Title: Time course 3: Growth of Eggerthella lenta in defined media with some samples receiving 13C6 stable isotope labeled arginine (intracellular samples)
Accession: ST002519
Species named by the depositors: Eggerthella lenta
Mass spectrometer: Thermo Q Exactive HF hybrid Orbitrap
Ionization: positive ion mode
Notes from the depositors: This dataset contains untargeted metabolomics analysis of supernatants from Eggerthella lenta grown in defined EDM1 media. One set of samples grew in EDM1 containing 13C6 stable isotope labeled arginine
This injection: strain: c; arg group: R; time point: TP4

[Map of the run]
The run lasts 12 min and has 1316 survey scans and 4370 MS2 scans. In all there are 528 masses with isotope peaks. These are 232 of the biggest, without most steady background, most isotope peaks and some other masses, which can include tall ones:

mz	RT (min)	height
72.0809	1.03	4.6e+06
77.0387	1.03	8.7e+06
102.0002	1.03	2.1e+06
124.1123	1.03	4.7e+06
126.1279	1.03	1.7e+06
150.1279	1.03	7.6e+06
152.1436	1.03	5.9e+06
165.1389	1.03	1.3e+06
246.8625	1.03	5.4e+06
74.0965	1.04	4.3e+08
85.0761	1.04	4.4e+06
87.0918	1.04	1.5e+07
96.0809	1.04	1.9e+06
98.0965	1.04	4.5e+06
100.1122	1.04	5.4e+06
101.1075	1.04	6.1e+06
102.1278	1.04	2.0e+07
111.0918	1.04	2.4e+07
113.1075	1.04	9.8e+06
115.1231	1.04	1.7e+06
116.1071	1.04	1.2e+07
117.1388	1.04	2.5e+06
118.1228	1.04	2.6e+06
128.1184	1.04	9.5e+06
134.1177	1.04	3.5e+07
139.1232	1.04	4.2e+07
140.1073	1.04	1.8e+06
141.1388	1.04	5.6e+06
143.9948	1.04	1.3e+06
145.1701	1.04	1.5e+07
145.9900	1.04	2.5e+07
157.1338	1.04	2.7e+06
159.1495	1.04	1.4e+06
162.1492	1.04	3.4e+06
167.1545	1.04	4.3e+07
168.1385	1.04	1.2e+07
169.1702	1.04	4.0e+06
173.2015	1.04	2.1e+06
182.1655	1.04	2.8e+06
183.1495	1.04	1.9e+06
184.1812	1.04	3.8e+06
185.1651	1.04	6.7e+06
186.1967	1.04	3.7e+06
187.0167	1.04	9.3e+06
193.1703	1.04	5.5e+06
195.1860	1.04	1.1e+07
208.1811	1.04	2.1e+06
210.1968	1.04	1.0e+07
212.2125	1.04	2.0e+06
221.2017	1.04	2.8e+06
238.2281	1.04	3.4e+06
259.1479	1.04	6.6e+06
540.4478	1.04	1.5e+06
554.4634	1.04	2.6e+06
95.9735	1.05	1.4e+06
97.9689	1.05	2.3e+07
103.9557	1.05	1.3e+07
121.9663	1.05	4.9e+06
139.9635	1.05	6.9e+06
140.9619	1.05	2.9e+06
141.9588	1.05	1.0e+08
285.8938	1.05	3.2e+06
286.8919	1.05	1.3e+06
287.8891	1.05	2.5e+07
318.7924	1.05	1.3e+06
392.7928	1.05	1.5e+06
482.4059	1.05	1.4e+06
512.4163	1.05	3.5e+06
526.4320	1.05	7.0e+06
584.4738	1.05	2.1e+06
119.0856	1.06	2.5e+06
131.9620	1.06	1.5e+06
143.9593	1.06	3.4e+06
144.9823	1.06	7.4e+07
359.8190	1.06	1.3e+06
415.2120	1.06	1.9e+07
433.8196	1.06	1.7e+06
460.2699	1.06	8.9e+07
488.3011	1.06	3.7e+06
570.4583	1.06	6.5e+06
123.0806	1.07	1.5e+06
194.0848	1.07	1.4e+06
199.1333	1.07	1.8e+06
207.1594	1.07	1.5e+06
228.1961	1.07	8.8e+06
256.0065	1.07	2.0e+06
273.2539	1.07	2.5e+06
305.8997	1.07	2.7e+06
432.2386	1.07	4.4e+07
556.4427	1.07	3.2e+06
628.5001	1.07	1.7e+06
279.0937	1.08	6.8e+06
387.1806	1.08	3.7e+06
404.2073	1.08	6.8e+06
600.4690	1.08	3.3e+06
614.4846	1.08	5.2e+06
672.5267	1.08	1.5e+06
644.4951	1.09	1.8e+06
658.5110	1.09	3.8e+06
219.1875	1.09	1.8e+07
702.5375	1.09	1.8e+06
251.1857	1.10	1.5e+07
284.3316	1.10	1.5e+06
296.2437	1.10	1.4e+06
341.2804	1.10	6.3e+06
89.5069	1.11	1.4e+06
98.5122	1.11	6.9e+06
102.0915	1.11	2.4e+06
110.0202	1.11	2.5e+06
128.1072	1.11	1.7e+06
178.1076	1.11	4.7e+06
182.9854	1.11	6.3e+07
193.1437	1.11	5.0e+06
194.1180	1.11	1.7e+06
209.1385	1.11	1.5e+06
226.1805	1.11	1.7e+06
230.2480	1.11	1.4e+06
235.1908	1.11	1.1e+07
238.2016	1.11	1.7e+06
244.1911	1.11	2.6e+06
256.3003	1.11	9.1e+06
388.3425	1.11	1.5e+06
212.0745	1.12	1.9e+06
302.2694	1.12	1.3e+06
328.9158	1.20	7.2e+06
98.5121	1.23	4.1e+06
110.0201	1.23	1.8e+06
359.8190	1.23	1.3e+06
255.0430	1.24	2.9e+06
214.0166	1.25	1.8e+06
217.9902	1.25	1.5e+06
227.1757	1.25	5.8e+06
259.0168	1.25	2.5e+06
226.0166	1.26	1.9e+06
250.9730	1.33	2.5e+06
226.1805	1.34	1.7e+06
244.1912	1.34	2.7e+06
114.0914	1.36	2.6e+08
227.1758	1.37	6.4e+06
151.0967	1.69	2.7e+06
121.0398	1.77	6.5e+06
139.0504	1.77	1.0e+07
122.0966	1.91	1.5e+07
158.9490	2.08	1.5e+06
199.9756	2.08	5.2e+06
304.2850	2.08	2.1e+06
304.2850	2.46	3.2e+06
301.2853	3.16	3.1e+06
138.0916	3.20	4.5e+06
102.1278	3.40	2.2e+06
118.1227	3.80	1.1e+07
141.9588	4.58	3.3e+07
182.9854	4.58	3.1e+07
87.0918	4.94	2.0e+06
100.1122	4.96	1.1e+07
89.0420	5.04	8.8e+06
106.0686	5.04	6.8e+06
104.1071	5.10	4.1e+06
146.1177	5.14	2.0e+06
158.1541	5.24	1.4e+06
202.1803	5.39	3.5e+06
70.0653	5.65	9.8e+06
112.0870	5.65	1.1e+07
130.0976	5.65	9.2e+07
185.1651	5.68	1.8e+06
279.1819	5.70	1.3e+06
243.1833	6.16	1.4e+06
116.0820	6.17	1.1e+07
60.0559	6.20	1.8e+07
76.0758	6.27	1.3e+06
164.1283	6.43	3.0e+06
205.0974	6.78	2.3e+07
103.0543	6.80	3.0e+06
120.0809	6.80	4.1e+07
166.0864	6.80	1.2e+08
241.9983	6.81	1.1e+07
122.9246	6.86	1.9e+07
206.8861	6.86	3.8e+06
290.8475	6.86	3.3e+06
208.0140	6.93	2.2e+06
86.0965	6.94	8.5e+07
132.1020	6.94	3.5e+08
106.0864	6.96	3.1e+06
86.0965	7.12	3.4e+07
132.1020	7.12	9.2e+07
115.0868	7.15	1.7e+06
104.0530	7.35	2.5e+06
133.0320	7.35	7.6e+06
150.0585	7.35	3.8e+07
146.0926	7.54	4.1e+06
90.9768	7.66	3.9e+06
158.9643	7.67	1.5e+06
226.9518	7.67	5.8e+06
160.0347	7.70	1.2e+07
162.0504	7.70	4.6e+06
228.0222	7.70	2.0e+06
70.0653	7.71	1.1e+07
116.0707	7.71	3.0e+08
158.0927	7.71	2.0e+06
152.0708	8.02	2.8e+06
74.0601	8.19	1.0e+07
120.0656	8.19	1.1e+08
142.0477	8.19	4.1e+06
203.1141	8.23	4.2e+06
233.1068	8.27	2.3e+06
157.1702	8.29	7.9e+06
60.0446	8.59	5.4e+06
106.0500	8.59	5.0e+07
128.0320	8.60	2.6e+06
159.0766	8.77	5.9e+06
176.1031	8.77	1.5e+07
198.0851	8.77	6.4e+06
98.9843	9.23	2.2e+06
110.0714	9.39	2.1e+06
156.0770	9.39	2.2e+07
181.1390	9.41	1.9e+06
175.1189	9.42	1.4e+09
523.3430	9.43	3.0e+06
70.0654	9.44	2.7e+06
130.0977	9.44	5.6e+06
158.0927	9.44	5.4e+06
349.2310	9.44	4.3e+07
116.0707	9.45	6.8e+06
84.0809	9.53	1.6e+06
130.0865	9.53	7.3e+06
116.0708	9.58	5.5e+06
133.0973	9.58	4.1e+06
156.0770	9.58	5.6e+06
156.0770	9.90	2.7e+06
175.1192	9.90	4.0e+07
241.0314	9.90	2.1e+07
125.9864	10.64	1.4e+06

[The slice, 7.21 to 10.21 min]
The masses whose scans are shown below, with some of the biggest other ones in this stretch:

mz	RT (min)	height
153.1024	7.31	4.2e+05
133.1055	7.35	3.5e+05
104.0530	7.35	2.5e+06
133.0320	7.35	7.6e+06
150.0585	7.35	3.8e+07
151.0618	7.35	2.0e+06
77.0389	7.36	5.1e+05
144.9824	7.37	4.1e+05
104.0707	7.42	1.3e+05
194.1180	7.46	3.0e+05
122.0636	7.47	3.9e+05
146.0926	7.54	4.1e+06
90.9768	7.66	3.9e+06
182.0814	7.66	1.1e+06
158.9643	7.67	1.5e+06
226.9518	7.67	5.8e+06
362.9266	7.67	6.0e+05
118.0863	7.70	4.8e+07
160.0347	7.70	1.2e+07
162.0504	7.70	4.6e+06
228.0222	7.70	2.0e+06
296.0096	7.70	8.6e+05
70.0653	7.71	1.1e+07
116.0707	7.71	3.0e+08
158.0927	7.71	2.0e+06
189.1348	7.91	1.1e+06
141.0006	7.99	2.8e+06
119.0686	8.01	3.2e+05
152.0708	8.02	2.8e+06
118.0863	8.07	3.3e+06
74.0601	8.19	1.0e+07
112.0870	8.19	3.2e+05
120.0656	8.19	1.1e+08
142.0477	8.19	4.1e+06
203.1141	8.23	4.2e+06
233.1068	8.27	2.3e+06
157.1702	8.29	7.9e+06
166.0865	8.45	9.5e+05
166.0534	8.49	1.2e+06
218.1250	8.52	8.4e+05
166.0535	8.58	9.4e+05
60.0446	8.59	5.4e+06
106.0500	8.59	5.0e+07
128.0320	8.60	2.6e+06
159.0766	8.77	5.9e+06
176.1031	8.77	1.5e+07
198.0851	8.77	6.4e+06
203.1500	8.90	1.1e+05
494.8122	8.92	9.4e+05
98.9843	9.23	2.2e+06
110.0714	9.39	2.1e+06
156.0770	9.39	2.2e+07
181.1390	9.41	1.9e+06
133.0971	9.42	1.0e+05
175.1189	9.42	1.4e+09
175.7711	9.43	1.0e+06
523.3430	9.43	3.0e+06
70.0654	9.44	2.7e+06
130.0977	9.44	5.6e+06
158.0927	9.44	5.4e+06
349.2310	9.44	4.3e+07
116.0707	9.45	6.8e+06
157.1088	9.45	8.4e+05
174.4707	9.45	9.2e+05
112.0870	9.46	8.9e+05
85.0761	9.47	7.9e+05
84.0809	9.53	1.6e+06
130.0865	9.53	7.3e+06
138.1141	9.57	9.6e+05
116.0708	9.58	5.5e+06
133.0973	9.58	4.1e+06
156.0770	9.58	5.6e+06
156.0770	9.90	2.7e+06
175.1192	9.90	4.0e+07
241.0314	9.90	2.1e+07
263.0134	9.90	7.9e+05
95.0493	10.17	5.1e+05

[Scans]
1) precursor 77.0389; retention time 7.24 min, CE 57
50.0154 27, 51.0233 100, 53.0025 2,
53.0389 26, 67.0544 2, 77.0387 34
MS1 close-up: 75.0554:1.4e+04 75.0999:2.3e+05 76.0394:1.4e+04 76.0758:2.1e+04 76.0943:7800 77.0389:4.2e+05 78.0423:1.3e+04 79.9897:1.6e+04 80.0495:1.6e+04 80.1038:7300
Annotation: The ion is C6H5+. Possibly formed in the source.

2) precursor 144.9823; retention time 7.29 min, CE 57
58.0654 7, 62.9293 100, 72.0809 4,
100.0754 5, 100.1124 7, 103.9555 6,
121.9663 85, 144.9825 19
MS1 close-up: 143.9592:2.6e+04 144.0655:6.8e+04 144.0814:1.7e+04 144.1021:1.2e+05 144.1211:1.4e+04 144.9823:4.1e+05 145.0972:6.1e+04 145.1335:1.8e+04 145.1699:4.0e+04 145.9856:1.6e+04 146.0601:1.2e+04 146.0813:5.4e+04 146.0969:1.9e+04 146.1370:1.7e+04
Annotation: Reads as inorganic or metal-containing ion.

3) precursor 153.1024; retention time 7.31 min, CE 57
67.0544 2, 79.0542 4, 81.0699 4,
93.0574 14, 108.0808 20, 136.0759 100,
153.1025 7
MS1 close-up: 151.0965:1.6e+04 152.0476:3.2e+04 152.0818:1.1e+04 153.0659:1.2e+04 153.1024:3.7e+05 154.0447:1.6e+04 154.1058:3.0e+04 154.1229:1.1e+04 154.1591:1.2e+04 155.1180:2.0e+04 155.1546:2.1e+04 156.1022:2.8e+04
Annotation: Peaks explained: 136.0759 C8H10NO+, 108.0808 C7H10N+. The ion is C8H13N2O+. Class: Pyridines and derivatives.

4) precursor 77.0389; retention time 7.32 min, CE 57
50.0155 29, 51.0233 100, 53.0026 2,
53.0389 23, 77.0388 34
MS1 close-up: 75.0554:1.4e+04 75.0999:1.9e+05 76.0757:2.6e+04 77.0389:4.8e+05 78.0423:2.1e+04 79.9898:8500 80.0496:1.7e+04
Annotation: The ion is C6H5+. Possibly formed in the source.

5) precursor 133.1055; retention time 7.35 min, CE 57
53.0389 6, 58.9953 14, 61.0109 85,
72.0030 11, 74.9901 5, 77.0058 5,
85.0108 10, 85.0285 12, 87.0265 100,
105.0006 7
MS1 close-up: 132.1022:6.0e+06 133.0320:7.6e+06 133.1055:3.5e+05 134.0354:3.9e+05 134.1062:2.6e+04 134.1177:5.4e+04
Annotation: Tentative composition C6H14NO2+. The selected precursor is its M+1 isotope peak. The spectrum may be mixed.

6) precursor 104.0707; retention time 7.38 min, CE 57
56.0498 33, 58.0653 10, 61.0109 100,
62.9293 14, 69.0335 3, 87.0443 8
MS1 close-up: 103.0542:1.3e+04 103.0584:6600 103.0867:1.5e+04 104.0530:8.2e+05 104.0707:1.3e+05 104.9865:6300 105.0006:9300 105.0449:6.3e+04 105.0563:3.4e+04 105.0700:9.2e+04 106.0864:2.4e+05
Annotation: Assigned ions: 58.0653 C3H8N+, 56.0498 C3H6N+. Likely formula C4H9NO2 ([M+H]+, ion C4H10NO2+). Much of the strong signal is not assigned to this ion. The spectrum may be mixed.

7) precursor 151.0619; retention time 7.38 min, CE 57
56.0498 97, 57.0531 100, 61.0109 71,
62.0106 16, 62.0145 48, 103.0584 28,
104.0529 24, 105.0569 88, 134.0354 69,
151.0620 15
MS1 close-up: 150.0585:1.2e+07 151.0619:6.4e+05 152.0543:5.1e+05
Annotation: Mass differences fit NH3 to 134.0354, CH2O2 to 105.0569, CH4S to 103.0584. The ion is C5H12NO2S+. The selected precursor is its M+1 isotope peak.

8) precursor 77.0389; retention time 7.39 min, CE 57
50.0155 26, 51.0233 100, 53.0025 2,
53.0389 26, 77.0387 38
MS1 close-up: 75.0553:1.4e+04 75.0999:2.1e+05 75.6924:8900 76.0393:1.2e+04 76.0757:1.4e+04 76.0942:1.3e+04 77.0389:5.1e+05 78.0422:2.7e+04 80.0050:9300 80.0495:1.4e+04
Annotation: The ion is C6H5+. Possibly formed in the source.

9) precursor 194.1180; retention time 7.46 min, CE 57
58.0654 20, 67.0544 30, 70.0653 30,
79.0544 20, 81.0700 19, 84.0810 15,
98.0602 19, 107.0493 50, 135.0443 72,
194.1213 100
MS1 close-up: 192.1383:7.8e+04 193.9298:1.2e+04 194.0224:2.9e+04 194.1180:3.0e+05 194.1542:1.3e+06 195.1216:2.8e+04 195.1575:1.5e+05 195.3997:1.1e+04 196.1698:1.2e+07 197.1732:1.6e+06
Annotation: Assigned ions: 135.0443 C8H7O2+, 107.0493 C7H7O+, 70.0653 C4H8N+. The ion is C11H16NO2+.
Possible structures for C11H16NO2 [M]+ (probability): C[N+](C)(C)CC(=O)c1ccc(O)cc1 (in silico) (0.11); C[N+](C)(C)CC(=O)c1cccc(O)c1 (in silico) (0.06); none of these (0.83)

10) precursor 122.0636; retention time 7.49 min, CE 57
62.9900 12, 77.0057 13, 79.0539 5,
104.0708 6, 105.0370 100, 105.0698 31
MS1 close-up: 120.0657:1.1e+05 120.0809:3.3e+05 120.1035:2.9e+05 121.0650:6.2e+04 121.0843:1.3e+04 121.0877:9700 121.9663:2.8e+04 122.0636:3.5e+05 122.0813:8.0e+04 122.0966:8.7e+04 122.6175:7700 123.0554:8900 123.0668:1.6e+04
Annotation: Assigned ions: 105.0370 C4H9OS+, 77.0057 C2H5OS+, 62.9900 CH3OS+. The ion is C4H12NOS+.

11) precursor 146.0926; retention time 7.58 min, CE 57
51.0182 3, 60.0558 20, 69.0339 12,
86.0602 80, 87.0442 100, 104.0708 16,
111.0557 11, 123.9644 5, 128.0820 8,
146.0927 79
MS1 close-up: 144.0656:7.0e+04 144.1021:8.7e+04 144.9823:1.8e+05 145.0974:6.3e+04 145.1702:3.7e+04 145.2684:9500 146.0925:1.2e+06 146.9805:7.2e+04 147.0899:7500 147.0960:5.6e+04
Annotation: Fragments: 128.0820 C5H10N3O+, 111.0557 C5H7N2O+, 104.0708 C4H10NO2+, 87.0442 C4H7O2+, 86.0602 C4H8NO+, 69.0339 C4H5O+. Level 2: 4-guanidinobutanoic acid | C5H11N3O2 | [M+H]+ | N=C(N)NCCCC(=O)O Isomers are not excluded. Compound class: Organic acids and derivatives > Carboxylic acids and derivatives.

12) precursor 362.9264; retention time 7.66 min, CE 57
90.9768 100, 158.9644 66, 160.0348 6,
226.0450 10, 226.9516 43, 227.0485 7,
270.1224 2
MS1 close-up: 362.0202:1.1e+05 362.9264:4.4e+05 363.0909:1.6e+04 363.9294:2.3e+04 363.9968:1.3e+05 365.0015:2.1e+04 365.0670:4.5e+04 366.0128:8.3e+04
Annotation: Reads as salt cluster ion.

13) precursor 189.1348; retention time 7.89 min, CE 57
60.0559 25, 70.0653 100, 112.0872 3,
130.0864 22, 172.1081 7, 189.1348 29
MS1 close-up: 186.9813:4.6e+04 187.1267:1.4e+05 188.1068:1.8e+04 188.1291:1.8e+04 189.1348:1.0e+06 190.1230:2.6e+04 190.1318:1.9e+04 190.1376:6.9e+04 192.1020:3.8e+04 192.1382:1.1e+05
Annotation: The precursor loses H3N (ammonia) to 172.1081. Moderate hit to Arginine methyl ester, COC(=O)C(N)CCCNC(=N)N; C7H16N4O2 as [M+H]+. The formula is firmer than the structure.

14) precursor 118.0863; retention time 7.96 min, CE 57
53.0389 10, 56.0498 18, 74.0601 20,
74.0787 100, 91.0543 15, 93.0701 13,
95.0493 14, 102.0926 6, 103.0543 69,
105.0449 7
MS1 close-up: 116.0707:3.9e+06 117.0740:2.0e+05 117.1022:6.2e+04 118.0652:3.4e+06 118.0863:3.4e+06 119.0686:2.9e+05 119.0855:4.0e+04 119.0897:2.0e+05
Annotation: The ion is C5H12NO2+. A better scan would help confirm this. Much of the strong signal is not assigned to this ion. The spectrum may be mixed.

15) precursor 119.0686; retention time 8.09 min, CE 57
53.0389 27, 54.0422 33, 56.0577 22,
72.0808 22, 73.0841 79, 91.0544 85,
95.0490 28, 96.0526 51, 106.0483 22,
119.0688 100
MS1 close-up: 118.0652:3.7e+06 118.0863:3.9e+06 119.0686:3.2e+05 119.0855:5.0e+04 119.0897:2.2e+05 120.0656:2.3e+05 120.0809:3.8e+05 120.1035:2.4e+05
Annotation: The ion is C8H8N+. The selected precursor is its M+1 isotope peak.

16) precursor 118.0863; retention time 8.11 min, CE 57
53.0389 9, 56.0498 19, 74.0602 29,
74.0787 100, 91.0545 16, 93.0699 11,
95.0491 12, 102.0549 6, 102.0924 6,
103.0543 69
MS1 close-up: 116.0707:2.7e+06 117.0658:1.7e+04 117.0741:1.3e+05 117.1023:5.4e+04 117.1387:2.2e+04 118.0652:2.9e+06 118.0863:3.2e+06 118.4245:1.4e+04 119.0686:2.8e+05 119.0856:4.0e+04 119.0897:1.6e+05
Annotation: Assigned product ions: 102.0549 C4H8NO2+, 74.0602 C3H8NO+, 56.0498 C3H6N+, 53.0389 C4H5+. The ion is C5H12NO2+. Much of the strong signal is not assigned to this ion.

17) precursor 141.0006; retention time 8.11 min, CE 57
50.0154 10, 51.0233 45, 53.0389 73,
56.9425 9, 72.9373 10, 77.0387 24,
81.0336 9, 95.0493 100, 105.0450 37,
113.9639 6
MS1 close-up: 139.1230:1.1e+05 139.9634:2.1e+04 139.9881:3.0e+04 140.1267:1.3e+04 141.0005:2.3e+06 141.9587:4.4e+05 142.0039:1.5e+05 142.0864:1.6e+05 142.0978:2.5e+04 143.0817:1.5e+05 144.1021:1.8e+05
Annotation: Fragments: 53.0389 C4H5+, 51.0233 C4H3+. The ion is C6H5O2S+. Much of the strong signal is not assigned to this ion.

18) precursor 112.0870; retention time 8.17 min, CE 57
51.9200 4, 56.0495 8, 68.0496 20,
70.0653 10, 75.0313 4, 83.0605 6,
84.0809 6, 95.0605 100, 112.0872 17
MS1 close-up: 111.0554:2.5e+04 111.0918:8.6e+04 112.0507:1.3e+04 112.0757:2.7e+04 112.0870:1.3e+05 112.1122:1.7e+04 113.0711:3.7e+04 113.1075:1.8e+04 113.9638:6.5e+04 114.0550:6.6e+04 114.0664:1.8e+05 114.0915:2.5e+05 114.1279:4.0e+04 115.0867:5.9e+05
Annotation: Assigned ions: 95.0605 C5H7N2+, 68.0496 C4H6N+. The ion is C5H10N3+.

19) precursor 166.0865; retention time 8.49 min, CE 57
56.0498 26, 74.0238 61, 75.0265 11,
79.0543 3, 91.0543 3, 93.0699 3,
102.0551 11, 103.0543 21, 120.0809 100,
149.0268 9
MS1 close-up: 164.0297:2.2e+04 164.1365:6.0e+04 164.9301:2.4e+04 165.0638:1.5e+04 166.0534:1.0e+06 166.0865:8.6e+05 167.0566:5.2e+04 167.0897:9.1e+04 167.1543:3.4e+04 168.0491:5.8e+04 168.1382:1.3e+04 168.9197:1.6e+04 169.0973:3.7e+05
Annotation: Assigned product ions: 120.0809 C8H10N+, 74.0238 C2H4NO2+. The ion is C9H12NO2+. Class: Carboxylic acids and derivatives.

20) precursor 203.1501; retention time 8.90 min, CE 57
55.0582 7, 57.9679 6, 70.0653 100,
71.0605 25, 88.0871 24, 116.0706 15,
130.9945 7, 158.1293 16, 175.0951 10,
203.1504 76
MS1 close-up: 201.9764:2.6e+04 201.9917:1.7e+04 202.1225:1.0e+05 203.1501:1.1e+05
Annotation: Peaks explained: 88.0871 C3H10N3+, 71.0605 C3H7N2+, 70.0653 C4H8N+. Likely formula C8H18N4O2 ([M+H]+, ion C8H19N4O2+). Class: Carboxylic acids and derivatives.

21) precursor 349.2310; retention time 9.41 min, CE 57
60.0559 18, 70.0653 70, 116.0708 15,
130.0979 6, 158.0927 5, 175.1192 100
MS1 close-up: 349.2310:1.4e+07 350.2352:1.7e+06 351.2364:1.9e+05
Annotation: Fragment formulas: 175.1192 C6H15N4O2+, 130.0979 C5H12N3O+, 116.0708 C5H10NO2+, 70.0653 C4H8N+. The ion is C12H29N8O4+. Class: Carboxylic acids and derivatives.

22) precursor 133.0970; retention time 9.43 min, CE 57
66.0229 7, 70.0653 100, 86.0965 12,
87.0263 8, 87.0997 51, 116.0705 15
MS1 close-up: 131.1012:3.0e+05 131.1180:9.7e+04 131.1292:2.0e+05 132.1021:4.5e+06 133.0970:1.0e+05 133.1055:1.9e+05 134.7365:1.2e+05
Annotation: Assigned product ions: 116.0705 C5H10NO2+, 70.0653 C4H8N+. The ion is C5H13N2O2+. Class: Carboxylic acids and derivatives.

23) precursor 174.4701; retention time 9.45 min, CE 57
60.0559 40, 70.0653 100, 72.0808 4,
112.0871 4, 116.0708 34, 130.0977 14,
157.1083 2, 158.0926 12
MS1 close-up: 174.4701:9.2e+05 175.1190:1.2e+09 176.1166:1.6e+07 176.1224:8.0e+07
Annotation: No confident formula. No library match. The spectrum may be mixed.

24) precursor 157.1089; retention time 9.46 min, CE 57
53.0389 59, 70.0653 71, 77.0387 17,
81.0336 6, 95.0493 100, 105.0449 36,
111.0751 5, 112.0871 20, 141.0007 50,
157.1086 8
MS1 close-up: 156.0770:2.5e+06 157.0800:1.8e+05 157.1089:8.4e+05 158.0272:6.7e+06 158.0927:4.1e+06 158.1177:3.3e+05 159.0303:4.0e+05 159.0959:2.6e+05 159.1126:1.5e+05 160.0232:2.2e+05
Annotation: Mass differences fit CH3NO to 112.0871. Fragments: 70.0653 C4H8N+, 53.0389 C4H5+. Tentative composition C6H13N4O+.

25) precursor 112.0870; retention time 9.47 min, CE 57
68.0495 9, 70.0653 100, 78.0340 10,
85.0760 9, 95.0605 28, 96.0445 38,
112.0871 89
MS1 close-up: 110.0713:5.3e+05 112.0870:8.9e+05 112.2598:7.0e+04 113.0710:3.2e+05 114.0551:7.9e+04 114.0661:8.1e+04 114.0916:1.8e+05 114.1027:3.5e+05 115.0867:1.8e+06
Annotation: Appears at about the same time as scan 24, whose fragments include this mass, so it may be a piece formed before the scan. Without that clue: Mass differences fit NH3 to 95.0605. Fragment formulas: 95.0605 C5H7N2+, 85.0760 C4H9N2+, 70.0653 C4H8N+. Likely formula C5H9N3 ([M+H]+, ion C5H10N3+).
Possible structures for C5H9N3 [M+H]+ (probability): 2,5-dihydropyrrole-1-carboximidamide, N=C(N)N1CC=CC1 (0.29); 5-imino-3,4-dihydro-2H-pyridin-6-amine, N=C1CCCN=C1N (0.06); none of these (0.65)

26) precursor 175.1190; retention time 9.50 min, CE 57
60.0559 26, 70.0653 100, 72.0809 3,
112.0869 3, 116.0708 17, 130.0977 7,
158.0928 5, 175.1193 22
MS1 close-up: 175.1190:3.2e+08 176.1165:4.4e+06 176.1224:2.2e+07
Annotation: Neutral losses: H3N (ammonia) to 158.0928. Arginine, C6H14N4O2, [M+H]+, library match (level 2). SMILES O=C(O)C(N)CCCNC(=N)N. (Carboxylic acids and derivatives)

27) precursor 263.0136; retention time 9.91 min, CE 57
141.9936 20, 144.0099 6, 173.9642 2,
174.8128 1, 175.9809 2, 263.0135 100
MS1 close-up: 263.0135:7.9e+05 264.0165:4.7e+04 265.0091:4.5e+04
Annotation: Assigned product ions: 175.9809 C3H7NNaO2S2+, 144.0099 C3H7NNaO2S+, 141.9936 C3H5NNaO2S+. Cystine, NC(CSSCC(N)C(=O)O)C(=O)O; C6H12N2O4S2, [M+Na]+. No standard was run. Class: Carboxylic acids and derivatives.
Possible structures for C6H12N2O4S2 [M+Na]+ (probability): Cystine, NC(CSSCC(N)C(=O)O)C(=O)O (0.90); none of these (0.10)

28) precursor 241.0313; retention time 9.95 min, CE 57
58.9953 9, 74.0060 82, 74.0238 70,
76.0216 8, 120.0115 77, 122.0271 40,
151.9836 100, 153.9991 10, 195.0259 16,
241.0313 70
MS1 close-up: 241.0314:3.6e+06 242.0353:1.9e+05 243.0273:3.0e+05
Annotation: Appears at about the same time as scan 27, and together they fit one molecule, C6H12N2O4S2, as [M+Na]+ there and [M+H]+ here. Assigned product ions: 151.9836 C3H6NO2S2+, 120.0115 C3H6NO2S+, 74.0060 C2H4NS+. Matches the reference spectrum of Cystine. Formula C6H12N2O4S2, ion [M+H]+, structure NC(CSSCC(N)C(=O)O)C(=O)O. Compound class: Carboxylic acids and derivatives.

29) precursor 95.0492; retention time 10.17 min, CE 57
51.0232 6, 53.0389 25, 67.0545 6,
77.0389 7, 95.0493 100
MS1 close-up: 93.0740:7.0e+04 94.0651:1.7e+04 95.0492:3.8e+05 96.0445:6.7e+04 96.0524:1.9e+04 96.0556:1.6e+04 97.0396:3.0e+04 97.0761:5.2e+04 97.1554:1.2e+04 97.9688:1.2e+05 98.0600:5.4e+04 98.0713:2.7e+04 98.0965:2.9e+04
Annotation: Mass differences fit H2O to 77.0389, CO to 67.0545, C2H2O to 53.0389. Assigned ions: 77.0389 C6H5+, 67.0545 C5H7+, 53.0389 C4H5+. Likely Phenol, Oc1ccccc1 (C6H6O, [M+H]+).
Possible structures for C6H6O [M+H]+ (probability): Phenol, Oc1ccccc1 (0.73); none of these (0.27)

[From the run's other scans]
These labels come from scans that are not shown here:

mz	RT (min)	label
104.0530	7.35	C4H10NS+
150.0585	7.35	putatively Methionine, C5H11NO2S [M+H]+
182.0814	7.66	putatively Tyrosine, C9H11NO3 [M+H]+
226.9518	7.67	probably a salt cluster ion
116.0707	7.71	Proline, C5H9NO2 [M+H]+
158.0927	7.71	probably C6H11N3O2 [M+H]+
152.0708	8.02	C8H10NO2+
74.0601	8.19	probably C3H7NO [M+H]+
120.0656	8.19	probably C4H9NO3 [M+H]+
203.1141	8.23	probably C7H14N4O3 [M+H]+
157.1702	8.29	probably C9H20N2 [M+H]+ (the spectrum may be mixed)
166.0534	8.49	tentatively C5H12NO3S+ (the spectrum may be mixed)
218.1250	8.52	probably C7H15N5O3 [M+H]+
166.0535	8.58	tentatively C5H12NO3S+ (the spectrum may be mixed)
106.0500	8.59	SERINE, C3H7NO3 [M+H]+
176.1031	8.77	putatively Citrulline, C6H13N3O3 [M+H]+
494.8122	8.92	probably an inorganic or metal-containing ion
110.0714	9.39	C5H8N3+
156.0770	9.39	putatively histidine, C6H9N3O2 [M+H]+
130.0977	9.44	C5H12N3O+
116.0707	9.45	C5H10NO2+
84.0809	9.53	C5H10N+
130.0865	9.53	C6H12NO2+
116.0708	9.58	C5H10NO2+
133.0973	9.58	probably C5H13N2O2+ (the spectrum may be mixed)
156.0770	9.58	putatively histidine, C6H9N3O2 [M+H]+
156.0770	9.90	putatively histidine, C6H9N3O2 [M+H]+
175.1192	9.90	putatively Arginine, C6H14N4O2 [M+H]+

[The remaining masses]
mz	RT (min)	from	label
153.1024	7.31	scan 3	C8H13N2O+
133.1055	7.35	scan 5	perhaps an isotope peak of C6H14NO2+
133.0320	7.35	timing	probably [M+H-NH3]+ of the molecule that gives 150.0585 (putatively Methionine)
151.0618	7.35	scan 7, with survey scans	probably an isotope peak of 150.0585
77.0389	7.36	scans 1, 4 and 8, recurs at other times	C6H5+ (perhaps background, or a peak's tail)
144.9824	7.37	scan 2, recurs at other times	probably an inorganic or metal-containing ion (perhaps background, or a peak's tail)
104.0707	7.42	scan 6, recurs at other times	probably C4H9NO2 [M+H]+ (the spectrum may be mixed) (perhaps background, or a peak's tail)
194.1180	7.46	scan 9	C11H16NO2+
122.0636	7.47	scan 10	C4H12NOS+
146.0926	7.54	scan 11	putatively 4-guanidinobutanoic acid, C5H11N3O2 [M+H]+
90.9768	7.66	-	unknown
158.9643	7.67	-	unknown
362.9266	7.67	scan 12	probably a salt cluster ion
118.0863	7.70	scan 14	probably C5H12NO2+ (the spectrum may be mixed)
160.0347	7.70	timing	probably [M+2Na-H]+ of the molecule that gives 116.0707 (Proline)
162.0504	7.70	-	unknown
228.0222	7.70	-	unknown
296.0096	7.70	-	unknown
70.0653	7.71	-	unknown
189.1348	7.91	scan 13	tentatively Arginine methyl ester or an isomer, C7H16N4O2 [M+H]+
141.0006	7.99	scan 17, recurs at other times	probably C6H5O2S+ (the spectrum may be mixed) (perhaps background, or a peak's tail)
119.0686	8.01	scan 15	perhaps an isotope peak of C8H8N+
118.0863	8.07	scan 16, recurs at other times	probably C5H12NO2+ (the spectrum may be mixed) (perhaps background, or a peak's tail)
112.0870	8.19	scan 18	C5H10N3+
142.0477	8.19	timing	probably [M+Na]+ of the molecule that gives 120.0656 (C4H9NO3)
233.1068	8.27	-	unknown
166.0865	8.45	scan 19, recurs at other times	C9H12NO2+ (perhaps background, or a peak's tail)
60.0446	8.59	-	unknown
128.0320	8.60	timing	probably [M+Na]+ of the molecule that gives 106.0500 (SERINE)
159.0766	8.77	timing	probably [M+H-NH3]+ of the molecule that gives 176.1031 (putatively Citrulline)
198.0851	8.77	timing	probably [M+Na]+ of the molecule that gives 176.1031 (putatively Citrulline)
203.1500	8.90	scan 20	probably C8H18N4O2 [M+H]+
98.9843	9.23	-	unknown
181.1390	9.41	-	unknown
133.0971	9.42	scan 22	C5H13N2O2+
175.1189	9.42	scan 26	putatively Arginine, C6H14N4O2 [M+H]+
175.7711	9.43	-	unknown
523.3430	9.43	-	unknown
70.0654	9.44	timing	probably an in-source fragment of the molecule that gives 175.1189 (putatively Arginine)
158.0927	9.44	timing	probably [M+H-NH3]+ of the molecule that gives 175.1189 (putatively Arginine)
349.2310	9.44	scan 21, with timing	probably [2M+H]+ of the molecule that gives 175.1189 (putatively Arginine)
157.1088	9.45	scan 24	tentatively C6H13N4O+
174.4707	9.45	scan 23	unknown
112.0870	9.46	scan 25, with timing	C5H10N3+, probably an in-source fragment of the molecule that gives 157.1088 (tentatively C6H13N4O+)
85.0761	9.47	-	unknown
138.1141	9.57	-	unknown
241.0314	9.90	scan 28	putatively Cystine, C6H12N2O4S2 [M+H]+
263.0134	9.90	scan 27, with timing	probably [M+Na]+ of the molecule that gives 241.0314 (putatively Cystine)
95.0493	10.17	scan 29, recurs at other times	likely Phenol, C6H6O [M+H]+ (perhaps background, or a peak's tail)

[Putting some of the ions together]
- At 7.35 min, 2 masses probably come from one molecule, putatively Methionine (C5H11NO2S): 150.0585 [M+H]+ and 133.0320 [M+H-NH3]+.
- At 7.71 min, 2 masses probably come from one molecule, Proline (C5H9NO2): 116.0707 [M+H]+ and 160.0347 [M+2Na-H]+.
- At 8.19 min, 2 masses probably come from one molecule, C4H9NO3: 120.0656 [M+H]+ and 142.0477 [M+Na]+.
- At 8.59 min, 2 masses probably come from one molecule, SERINE (C3H7NO3): 106.0500 [M+H]+ and 128.0320 [M+Na]+.
- At 8.77 min, 3 masses probably come from one molecule, putatively Citrulline (C6H13N3O3): 176.1031 [M+H]+, 198.0851 [M+Na]+ and 159.0766 [M+H-NH3]+.
- At 9.42 min, 4 masses probably come from one molecule, putatively Arginine (C6H14N4O2): 175.1189 [M+H]+, 349.2310 [2M+H]+, 158.0927 [M+H-NH3]+ and 70.0654 fragment.
- At 9.90 min, 2 masses probably come from one molecule, putatively Cystine (C6H12N2O4S2): 241.0314 [M+H]+ and 263.0134 [M+Na]+.